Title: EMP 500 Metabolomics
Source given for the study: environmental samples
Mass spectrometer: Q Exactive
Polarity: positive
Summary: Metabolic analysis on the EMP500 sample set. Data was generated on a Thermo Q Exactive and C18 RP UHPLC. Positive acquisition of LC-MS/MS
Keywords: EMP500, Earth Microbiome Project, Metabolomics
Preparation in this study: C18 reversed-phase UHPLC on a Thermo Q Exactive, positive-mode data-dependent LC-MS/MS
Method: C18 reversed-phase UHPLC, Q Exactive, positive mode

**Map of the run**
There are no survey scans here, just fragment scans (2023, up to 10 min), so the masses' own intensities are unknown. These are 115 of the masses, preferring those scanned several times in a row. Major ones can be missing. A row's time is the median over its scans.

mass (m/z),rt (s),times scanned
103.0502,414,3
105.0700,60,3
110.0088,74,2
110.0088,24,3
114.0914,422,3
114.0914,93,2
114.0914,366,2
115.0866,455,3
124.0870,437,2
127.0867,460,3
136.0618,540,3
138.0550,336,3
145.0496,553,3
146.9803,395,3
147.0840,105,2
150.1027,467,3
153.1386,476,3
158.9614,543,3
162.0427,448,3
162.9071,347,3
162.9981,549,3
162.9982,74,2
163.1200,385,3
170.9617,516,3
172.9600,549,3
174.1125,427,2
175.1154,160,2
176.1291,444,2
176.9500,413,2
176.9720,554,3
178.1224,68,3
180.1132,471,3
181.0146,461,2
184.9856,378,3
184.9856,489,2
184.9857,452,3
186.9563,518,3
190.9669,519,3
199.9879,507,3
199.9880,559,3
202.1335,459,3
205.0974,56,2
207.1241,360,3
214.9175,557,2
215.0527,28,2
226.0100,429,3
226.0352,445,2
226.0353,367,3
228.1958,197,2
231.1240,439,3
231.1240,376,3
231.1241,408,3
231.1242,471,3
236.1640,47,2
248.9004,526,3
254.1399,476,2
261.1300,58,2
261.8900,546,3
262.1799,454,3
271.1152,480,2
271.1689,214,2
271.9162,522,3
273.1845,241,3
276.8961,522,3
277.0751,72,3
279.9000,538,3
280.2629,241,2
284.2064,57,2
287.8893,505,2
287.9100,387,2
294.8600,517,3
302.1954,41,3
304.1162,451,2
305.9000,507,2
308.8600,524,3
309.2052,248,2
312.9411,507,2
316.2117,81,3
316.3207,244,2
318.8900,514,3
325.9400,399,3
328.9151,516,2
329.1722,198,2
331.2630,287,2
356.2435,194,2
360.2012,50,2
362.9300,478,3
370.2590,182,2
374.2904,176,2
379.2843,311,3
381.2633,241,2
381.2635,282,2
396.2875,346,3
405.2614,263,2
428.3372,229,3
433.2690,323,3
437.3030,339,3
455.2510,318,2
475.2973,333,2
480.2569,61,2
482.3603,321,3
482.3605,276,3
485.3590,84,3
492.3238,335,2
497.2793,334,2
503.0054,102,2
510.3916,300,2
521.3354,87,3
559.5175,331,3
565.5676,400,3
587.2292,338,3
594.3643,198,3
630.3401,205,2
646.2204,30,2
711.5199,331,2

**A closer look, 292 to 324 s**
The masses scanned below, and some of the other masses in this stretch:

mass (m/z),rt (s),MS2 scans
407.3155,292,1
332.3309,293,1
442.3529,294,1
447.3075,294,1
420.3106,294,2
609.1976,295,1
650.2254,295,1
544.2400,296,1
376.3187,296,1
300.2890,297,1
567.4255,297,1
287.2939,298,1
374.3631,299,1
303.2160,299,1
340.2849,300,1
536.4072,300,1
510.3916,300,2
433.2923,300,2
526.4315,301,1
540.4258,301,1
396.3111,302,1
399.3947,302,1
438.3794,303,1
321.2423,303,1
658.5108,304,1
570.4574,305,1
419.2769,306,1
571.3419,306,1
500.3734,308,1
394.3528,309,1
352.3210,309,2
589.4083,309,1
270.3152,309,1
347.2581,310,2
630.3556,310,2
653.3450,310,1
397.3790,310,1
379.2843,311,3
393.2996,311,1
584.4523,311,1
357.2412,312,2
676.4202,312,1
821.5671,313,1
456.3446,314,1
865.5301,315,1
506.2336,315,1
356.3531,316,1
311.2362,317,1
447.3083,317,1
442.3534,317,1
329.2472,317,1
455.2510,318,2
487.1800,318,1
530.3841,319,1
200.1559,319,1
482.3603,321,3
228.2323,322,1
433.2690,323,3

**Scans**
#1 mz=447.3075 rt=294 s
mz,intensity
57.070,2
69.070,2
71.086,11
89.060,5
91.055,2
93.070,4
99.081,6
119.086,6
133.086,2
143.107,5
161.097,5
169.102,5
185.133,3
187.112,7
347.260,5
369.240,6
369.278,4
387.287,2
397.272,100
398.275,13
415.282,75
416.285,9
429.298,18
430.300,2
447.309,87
Best ion formula, uncertain: C25H44NaO5+. (p = 0.75).
Annotated peaks:
  71.086 C5H11+
  93.070 C7H9+
  99.081 C6H11O+
  119.086 C9H11+
  143.107 C8H15O2+
  161.097 C11H13O+
  169.102 C13H13+
  187.112 C13H15O+
  347.260 C22H35O3+
  415.282 C24H40NaO4+
  429.298 C25H42NaO4+
  447.309 C25H44NaO5+ precursor

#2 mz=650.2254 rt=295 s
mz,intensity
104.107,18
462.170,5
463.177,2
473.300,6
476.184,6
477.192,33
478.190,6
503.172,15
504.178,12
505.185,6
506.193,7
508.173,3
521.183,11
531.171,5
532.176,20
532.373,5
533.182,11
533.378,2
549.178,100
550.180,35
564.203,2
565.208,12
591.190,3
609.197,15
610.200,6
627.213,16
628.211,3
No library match. No formula scored well. Precursor loses C5H7NO3 to 521.183. Fragments with one fitting formula: 104.107 C5H14NO+.

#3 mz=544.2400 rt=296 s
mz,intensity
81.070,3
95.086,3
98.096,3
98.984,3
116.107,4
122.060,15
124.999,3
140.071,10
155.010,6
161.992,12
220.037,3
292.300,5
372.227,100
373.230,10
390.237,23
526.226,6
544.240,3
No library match. Ranked ion formulas (unconfirmed): C24H39N3O9P+, score 0.10. Fragments with one fitting formula: 122.060 C7H8NO+.

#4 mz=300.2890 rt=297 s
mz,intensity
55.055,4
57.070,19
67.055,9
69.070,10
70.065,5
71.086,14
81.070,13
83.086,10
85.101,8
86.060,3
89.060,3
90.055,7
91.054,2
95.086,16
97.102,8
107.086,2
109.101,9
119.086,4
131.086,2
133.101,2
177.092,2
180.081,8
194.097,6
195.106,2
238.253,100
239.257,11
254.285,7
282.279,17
Ion C18H38NO2+, likely [M+H]+ of C18H37NO2; structure open. (p = 0.84).
Annotated peaks:
  55.055 C4H7+
  57.070 C4H9+
  67.055 C5H7+
  69.070 C5H9+
  70.065 C4H8N+
  71.086 C5H11+
  81.070 C6H9+
  83.086 C6H11+
  85.101 C6H13+
  90.055 C3H8NO2+
  95.086 C7H11+
  97.102 C7H13+
  109.101 C8H13+
  119.086 C9H11+
  238.253 C16H32N+
  254.285 C17H36N+
  282.279 C18H36NO+

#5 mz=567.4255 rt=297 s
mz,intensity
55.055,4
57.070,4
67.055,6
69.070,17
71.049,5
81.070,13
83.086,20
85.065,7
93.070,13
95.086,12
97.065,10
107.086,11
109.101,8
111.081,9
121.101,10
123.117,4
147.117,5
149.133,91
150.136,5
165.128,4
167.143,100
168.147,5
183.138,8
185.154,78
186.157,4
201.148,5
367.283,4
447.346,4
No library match. Ranked ion formulas (unconfirmed): C33H59O7+, score 0.82. The first would be C33H58O7 as [M+H]+. If C33H59O7+: fragments: 201.148 C11H21O3+, 185.154 C11H21O2+, 183.138 C11H19O2+, 167.143 C11H19O+, 165.128 C11H17O+, 149.133 C11H17+, 147.117 C11H15+, 121.101 C9H13+, 111.081 C7H11O+, 109.101 C8H13+, 107.086 C8H11+, 97.065 C6H9O+, 95.086 C7H11+, 93.070 C7H9+, 85.065 C5H9O+, 83.086 C6H11+, 81.070 C6H9+, 71.049 C4H7O+, 69.070 C5H9+, 67.055 C5H7+, 55.055 C4H7+.

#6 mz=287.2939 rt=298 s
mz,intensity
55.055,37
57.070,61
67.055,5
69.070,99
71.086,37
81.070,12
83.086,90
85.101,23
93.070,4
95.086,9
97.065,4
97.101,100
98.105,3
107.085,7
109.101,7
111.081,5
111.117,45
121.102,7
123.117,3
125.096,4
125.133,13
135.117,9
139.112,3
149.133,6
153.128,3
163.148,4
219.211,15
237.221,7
Ion C18H39O2+, likely [M+H]+ of C18H38O2; structure open. (p = 0.98).
Annotated peaks:
  55.055 C4H7+
  57.070 C4H9+
  67.055 C5H7+
  69.070 C5H9+
  71.086 C5H11+
  81.070 C6H9+
  83.086 C6H11+
  85.101 C6H13+
  95.086 C7H11+
  97.101 C7H13+
  109.101 C8H13+
  111.117 C8H15+
  125.133 C9H17+

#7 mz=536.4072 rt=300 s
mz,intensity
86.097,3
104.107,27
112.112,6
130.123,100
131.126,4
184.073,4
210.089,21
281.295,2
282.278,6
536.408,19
Ion formula C28H59NO6P+; adduct and structure open. (p = 1.00).
Annotated peaks:
  104.107 C5H14NO+
  112.112 C7H14N+
  130.123 C7H16NO+
  210.089 C7H17NO4P+
  282.278 C18H36NO+
  536.408 C28H59NO6P+ precursor

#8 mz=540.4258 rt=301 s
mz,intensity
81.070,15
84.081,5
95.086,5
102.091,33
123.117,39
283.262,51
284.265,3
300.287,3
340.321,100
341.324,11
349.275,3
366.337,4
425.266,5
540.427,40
Ion C31H58NO6+, likely [M+H]+ of C31H57NO6; structure open. (p = 0.96). Class: Fatty Acyls.
Annotated peaks:
  81.070 C6H9+
  84.081 C5H10N+
  95.086 C7H11+
  102.091 C5H12NO+
  123.117 C9H15+
  283.262 C18H35O2+
  340.321 C21H42NO2+
  540.427 C31H58NO6+ precursor
Possible structures for C31H57NO6 [M+H]+ (probability):
  CCCCCCCCCCCCCCCC(=O)OCCN1C(C)(C)CC(OC(=O)CCC(=O)O)CC1(C)C (in silico) (0.23)
  none of these (0.77)

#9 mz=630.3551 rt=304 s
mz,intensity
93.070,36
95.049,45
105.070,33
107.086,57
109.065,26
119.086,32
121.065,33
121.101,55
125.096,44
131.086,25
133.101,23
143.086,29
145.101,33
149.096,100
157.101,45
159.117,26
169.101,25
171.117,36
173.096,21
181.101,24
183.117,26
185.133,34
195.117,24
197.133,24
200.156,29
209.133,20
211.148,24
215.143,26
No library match. Ranked ion formulas (unconfirmed): C35H53NO7P+, score 0.21. Fragments with one fitting formula: 171.117 C13H15+, 169.101 C13H13+, 159.117 C12H15+, 157.101 C12H13+, 149.096 C10H13O+, 145.101 C11H13+, 143.086 C11H11+, 133.101 C10H13+, 131.086 C10H11+, 121.101 C9H13+, 121.065 C8H9O+, 119.086 C9H11+, 107.086 C8H11+, 105.070 C8H9+, 93.070 C7H9+.

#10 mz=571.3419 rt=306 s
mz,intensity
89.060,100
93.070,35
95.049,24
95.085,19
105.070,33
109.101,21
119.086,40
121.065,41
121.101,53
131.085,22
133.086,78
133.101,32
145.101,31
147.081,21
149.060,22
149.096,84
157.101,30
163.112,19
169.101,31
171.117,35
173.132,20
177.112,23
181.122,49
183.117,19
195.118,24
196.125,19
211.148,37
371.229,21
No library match. No formula scored well. Fragments with one fitting formula: 173.132 C13H17+, 171.117 C13H15+, 169.101 C13H13+, 163.112 C11H15O+, 157.101 C12H13+, 149.096 C10H13O+, 145.101 C11H13+, 133.101 C10H13+, 133.086 C6H13O3+, 131.085 C10H11+, 121.101 C9H13+, 121.065 C8H9O+, 119.086 C9H11+, 109.101 C8H13+, 105.070 C8H9+, 95.085 C7H11+, 93.070 C7H9+, 89.060 C4H9O2+.

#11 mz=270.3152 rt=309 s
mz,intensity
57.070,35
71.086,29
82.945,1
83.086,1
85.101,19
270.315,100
Ion formula C18H40N+; adduct and structure open. (p = 1.00).
Annotated peaks:
  57.070 C4H9+
  71.086 C5H11+
  85.101 C6H13+
  270.315 C18H40N+ precursor

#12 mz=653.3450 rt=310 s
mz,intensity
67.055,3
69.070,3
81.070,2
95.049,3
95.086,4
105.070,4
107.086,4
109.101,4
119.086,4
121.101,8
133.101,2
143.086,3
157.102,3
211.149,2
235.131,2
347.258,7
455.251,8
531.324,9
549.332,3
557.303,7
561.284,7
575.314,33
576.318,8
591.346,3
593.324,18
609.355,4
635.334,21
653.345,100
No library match. Ranked ion formulas (unconfirmed): C36H49N2O9+, score 0.12. Precursor loses H2O to 635.334, CO2 to 609.355, C2H4O2 to 593.324. Fragments with one fitting formula: 157.102 C12H13+, 143.086 C11H11+, 133.101 C10H13+, 121.101 C9H13+, 119.086 C9H11+, 109.101 C8H13+, 107.086 C8H11+, 105.070 C8H9+, 95.086 C7H11+, 81.070 C6H9+, 69.070 C5H9+, 67.055 C5H7+.

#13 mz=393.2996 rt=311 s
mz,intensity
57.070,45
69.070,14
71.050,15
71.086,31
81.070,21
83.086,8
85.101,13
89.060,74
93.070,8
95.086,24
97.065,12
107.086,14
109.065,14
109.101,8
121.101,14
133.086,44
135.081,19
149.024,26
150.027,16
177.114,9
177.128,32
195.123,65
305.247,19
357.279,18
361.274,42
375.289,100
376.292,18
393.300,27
Ion formula C24H41O4+; adduct and structure open. (p = 0.98).
Annotated peaks:
  57.070 C4H9+
  69.070 C5H9+
  71.050 C4H7O+
  71.086 C5H11+
  81.070 C6H9+
  83.086 C6H11+
  85.101 C6H13+
  93.070 C7H9+
  95.086 C7H11+
  97.065 C6H9O+
  107.086 C8H11+
  109.065 C7H9O+
  109.101 C8H13+
  121.101 C9H13+
  135.081 C9H11O+
  149.024 C8H5O3+
  177.128 C12H17O+
  305.247 C20H33O2+
  357.279 C24H37O2+
  361.274 C23H37O3+
  375.289 C24H39O3+
  393.300 C24H41O4+ precursor

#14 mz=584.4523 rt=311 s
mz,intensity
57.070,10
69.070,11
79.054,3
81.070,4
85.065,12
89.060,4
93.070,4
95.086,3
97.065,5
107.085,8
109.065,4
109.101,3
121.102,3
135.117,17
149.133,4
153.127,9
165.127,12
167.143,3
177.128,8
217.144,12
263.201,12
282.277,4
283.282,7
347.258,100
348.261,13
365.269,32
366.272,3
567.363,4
Best ion formula, uncertain: C33H62NO7+. Much of the strong signal is not assigned to this ion.

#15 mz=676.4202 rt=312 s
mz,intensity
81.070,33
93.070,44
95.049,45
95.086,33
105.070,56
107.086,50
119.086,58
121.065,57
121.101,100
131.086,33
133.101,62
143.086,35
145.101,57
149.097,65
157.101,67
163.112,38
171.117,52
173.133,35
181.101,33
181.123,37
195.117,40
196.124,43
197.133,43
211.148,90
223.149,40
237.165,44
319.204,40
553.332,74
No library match. No formula scored well. Fragments with one fitting formula: 173.133 C13H17+, 171.117 C13H15+, 163.112 C11H15O+, 157.101 C12H13+, 149.097 C10H13O+, 145.101 C11H13+, 143.086 C11H11+, 133.101 C10H13+, 131.086 C10H11+, 121.101 C9H13+, 119.086 C9H11+, 107.086 C8H11+, 105.070 C8H9+, 95.086 C7H11+, 95.049 C6H7O+, 93.070 C7H9+, 81.070 C6H9+.

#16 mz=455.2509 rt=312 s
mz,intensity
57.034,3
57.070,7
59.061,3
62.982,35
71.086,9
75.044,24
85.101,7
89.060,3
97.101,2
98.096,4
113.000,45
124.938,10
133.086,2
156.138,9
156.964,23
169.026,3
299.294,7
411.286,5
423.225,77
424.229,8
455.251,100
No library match. No formula scored well. Precursor loses CH4O to 423.225. Fragments with one fitting formula: 85.101 C6H13+, 75.044 C3H7O2+, 71.086 C5H11+, 57.070 C4H9+.

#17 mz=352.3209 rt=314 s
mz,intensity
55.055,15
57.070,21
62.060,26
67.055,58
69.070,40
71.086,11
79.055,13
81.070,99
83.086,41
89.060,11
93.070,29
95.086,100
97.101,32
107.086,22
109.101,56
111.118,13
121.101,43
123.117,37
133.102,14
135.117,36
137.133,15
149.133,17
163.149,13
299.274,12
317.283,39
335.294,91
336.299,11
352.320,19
Ion formula C22H42NO2+; adduct and structure open. (p = 1.00). Class: Fatty Acyls.
Annotated peaks:
  55.055 C4H7+
  57.070 C4H9+
  67.055 C5H7+
  69.070 C5H9+
  71.086 C5H11+
  79.055 C6H7+
  81.070 C6H9+
  83.086 C6H11+
  93.070 C7H9+
  95.086 C7H11+
  97.101 C7H13+
  107.086 C8H11+
  109.101 C8H13+
  111.118 C8H15+
  121.101 C9H13+
  123.117 C9H15+
  133.102 C10H13+
  135.117 C10H15+
  137.133 C10H17+
  149.133 C11H17+
  163.149 C12H19+
  299.274 C22H35+
  317.283 C22H37O+
  335.294 C22H39O2+
  352.320 C22H42NO2+ precursor

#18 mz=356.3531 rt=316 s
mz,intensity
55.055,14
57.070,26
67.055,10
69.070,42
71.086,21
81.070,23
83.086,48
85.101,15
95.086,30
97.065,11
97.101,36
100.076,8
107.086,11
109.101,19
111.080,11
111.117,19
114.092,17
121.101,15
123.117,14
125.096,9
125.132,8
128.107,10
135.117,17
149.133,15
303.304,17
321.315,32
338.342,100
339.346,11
Ion C22H46NO2+, likely [M+H]+ of C22H45NO2; structure open. (p = 0.93).
Annotated peaks:
  55.055 C4H7+
  57.070 C4H9+
  67.055 C5H7+
  69.070 C5H9+
  71.086 C5H11+
  81.070 C6H9+
  83.086 C6H11+
  85.101 C6H13+
  95.086 C7H11+
  97.065 C6H9O+
  97.101 C7H13+
  100.076 C5H10NO+
  107.086 C8H11+
  109.101 C8H13+
  111.080 C7H11O+
  111.117 C8H15+
  114.092 C6H12NO+
  121.101 C9H13+
  123.117 C9H15+
  125.096 C8H13O+
  125.132 C9H17+
  128.107 C7H14NO+
  135.117 C10H15+
  149.133 C11H17+
  303.304 C22H39+
  321.315 C22H41O+
  338.342 C22H44NO+

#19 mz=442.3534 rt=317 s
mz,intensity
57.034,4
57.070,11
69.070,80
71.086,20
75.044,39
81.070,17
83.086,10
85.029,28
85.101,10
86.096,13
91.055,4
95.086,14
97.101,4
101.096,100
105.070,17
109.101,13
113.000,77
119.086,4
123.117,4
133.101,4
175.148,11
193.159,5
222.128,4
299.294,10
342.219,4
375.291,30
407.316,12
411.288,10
Best ion formula, uncertain: C25H48NO5+. (p = 0.82).
Annotated peaks:
  57.034 C3H5O+
  57.070 C4H9+
  69.070 C5H9+
  71.086 C5H11+
  75.044 C3H7O2+
  81.070 C6H9+
  83.086 C6H11+
  85.029 C4H5O2+
  85.101 C6H13+
  86.096 C5H12N+
  95.086 C7H11+
  101.096 C6H13O+
  105.070 C8H9+
  109.101 C8H13+
  119.086 C9H11+
  123.117 C9H15+
  175.148 C13H19+
  193.159 C13H21O+
  299.294 C19H39O2+
  375.291 C24H39O3+
  407.316 C25H43O4+

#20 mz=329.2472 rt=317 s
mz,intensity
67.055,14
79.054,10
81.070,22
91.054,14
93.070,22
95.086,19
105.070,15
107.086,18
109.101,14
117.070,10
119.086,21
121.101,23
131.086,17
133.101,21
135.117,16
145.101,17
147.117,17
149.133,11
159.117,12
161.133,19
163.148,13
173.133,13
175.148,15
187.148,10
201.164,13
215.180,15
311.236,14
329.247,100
Ion formula C22H33O2+; adduct and structure open. (p = 1.00). Class: Fatty Acyls.
Annotated peaks:
  67.055 C5H7+
  79.054 C6H7+
  81.070 C6H9+
  91.054 C7H7+
  93.070 C7H9+
  95.086 C7H11+
  105.070 C8H9+
  107.086 C8H11+
  109.101 C8H13+
  117.070 C9H9+
  119.086 C9H11+
  121.101 C9H13+
  131.086 C10H11+
  133.101 C10H13+
  135.117 C10H15+
  145.101 C11H13+
  147.117 C11H15+
  149.133 C11H17+
  159.117 C12H15+
  161.133 C12H17+
  163.148 C12H19+
  173.133 C13H17+
  175.148 C13H19+
  187.148 C14H19+
  201.164 C15H21+
  215.180 C16H23+
  311.236 C22H31O+
  329.247 C22H33O2+ precursor

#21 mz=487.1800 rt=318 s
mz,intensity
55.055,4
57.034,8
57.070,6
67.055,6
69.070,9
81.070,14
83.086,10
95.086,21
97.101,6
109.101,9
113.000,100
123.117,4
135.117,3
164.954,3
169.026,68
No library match. No formula scored well. Fragments with one fitting formula: 109.101 C8H13+, 97.101 C7H13+, 95.086 C7H11+, 83.086 C6H11+, 81.070 C6H9+, 69.070 C5H9+, 67.055 C5H7+, 57.070 C4H9+, 57.034 C3H5O+.

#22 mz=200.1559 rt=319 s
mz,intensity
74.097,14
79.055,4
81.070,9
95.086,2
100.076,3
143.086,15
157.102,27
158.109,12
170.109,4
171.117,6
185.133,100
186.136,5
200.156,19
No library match. No formula scored well. Precursor loses C3H6 to 158.109. Fragments with one fitting formula: 171.117 C13H15+, 157.102 C12H13+, 143.086 C11H11+.

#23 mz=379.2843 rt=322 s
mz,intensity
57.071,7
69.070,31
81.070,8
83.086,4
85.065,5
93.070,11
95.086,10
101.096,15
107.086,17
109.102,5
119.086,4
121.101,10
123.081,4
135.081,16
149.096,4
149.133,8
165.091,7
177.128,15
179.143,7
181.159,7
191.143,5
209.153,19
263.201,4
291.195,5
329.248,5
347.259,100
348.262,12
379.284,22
Ion formula C23H39O4+; adduct and structure open. (p = 0.99).
Annotated peaks:
  57.071 C4H9+
  69.070 C5H9+
  81.070 C6H9+
  83.086 C6H11+
  85.065 C5H9O+
  93.070 C7H9+
  95.086 C7H11+
  101.096 C6H13O+
  107.086 C8H11+
  109.102 C8H13+
  119.086 C9H11+
  121.101 C9H13+
  123.081 C8H11O+
  135.081 C9H11O+
  149.096 C10H13O+
  149.133 C11H17+
  165.091 C10H13O2+
  177.128 C12H17O+
  179.143 C12H19O+
  181.159 C12H21O+
  191.143 C13H19O+
  209.153 C13H21O2+
  263.201 C17H27O2+
  291.195 C18H27O3+
  329.248 C22H33O2+
  347.259 C22H35O3+
  379.284 C23H39O4+ precursor

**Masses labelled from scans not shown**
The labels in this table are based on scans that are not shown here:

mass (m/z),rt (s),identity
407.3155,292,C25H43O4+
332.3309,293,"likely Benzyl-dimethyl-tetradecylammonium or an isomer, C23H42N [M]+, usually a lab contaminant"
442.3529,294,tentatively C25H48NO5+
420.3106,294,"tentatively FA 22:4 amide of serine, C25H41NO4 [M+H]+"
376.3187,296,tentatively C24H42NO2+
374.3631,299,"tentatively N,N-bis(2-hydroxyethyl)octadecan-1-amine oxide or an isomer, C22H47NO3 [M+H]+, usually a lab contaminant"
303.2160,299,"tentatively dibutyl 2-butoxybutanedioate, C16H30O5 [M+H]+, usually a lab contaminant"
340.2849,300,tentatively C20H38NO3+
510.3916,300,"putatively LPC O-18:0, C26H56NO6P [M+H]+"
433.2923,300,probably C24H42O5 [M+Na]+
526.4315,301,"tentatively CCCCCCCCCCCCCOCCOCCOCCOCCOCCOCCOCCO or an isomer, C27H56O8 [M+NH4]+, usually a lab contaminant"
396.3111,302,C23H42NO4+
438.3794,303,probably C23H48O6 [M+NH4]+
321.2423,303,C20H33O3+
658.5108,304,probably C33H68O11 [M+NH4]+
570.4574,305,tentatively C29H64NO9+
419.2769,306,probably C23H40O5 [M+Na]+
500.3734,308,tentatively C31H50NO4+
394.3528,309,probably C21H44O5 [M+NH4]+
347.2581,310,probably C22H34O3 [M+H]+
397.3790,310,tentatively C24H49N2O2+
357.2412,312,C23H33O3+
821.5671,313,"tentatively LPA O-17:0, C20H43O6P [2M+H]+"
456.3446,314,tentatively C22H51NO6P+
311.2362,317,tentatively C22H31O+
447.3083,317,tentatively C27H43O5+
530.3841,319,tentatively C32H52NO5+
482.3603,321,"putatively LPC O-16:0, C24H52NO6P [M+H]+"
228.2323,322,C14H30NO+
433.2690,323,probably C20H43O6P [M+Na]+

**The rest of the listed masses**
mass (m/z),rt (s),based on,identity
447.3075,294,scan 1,tentatively C25H44NaO5+
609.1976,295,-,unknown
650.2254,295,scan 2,unknown
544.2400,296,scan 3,unknown
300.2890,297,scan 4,probably C18H37NO2 [M+H]+
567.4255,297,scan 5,unknown
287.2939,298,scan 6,probably C18H38O2 [M+H]+
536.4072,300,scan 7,C28H59NO6P+
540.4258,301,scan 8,probably C31H57NO6 [M+H]+
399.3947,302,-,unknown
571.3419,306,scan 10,unknown
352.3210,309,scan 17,C22H42NO2+
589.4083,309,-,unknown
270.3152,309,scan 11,C18H40N+
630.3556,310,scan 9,unknown
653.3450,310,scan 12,unknown
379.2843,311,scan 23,C23H39O4+
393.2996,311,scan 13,C24H41O4+
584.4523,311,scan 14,tentatively C33H62NO7+ (the spectrum may be mixed)
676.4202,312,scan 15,unknown
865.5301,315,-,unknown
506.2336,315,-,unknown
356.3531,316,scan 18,probably C22H45NO2 [M+H]+
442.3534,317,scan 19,tentatively C25H48NO5+
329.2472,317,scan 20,C22H33O2+
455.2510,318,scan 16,unknown
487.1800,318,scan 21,unknown
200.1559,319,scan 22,unknown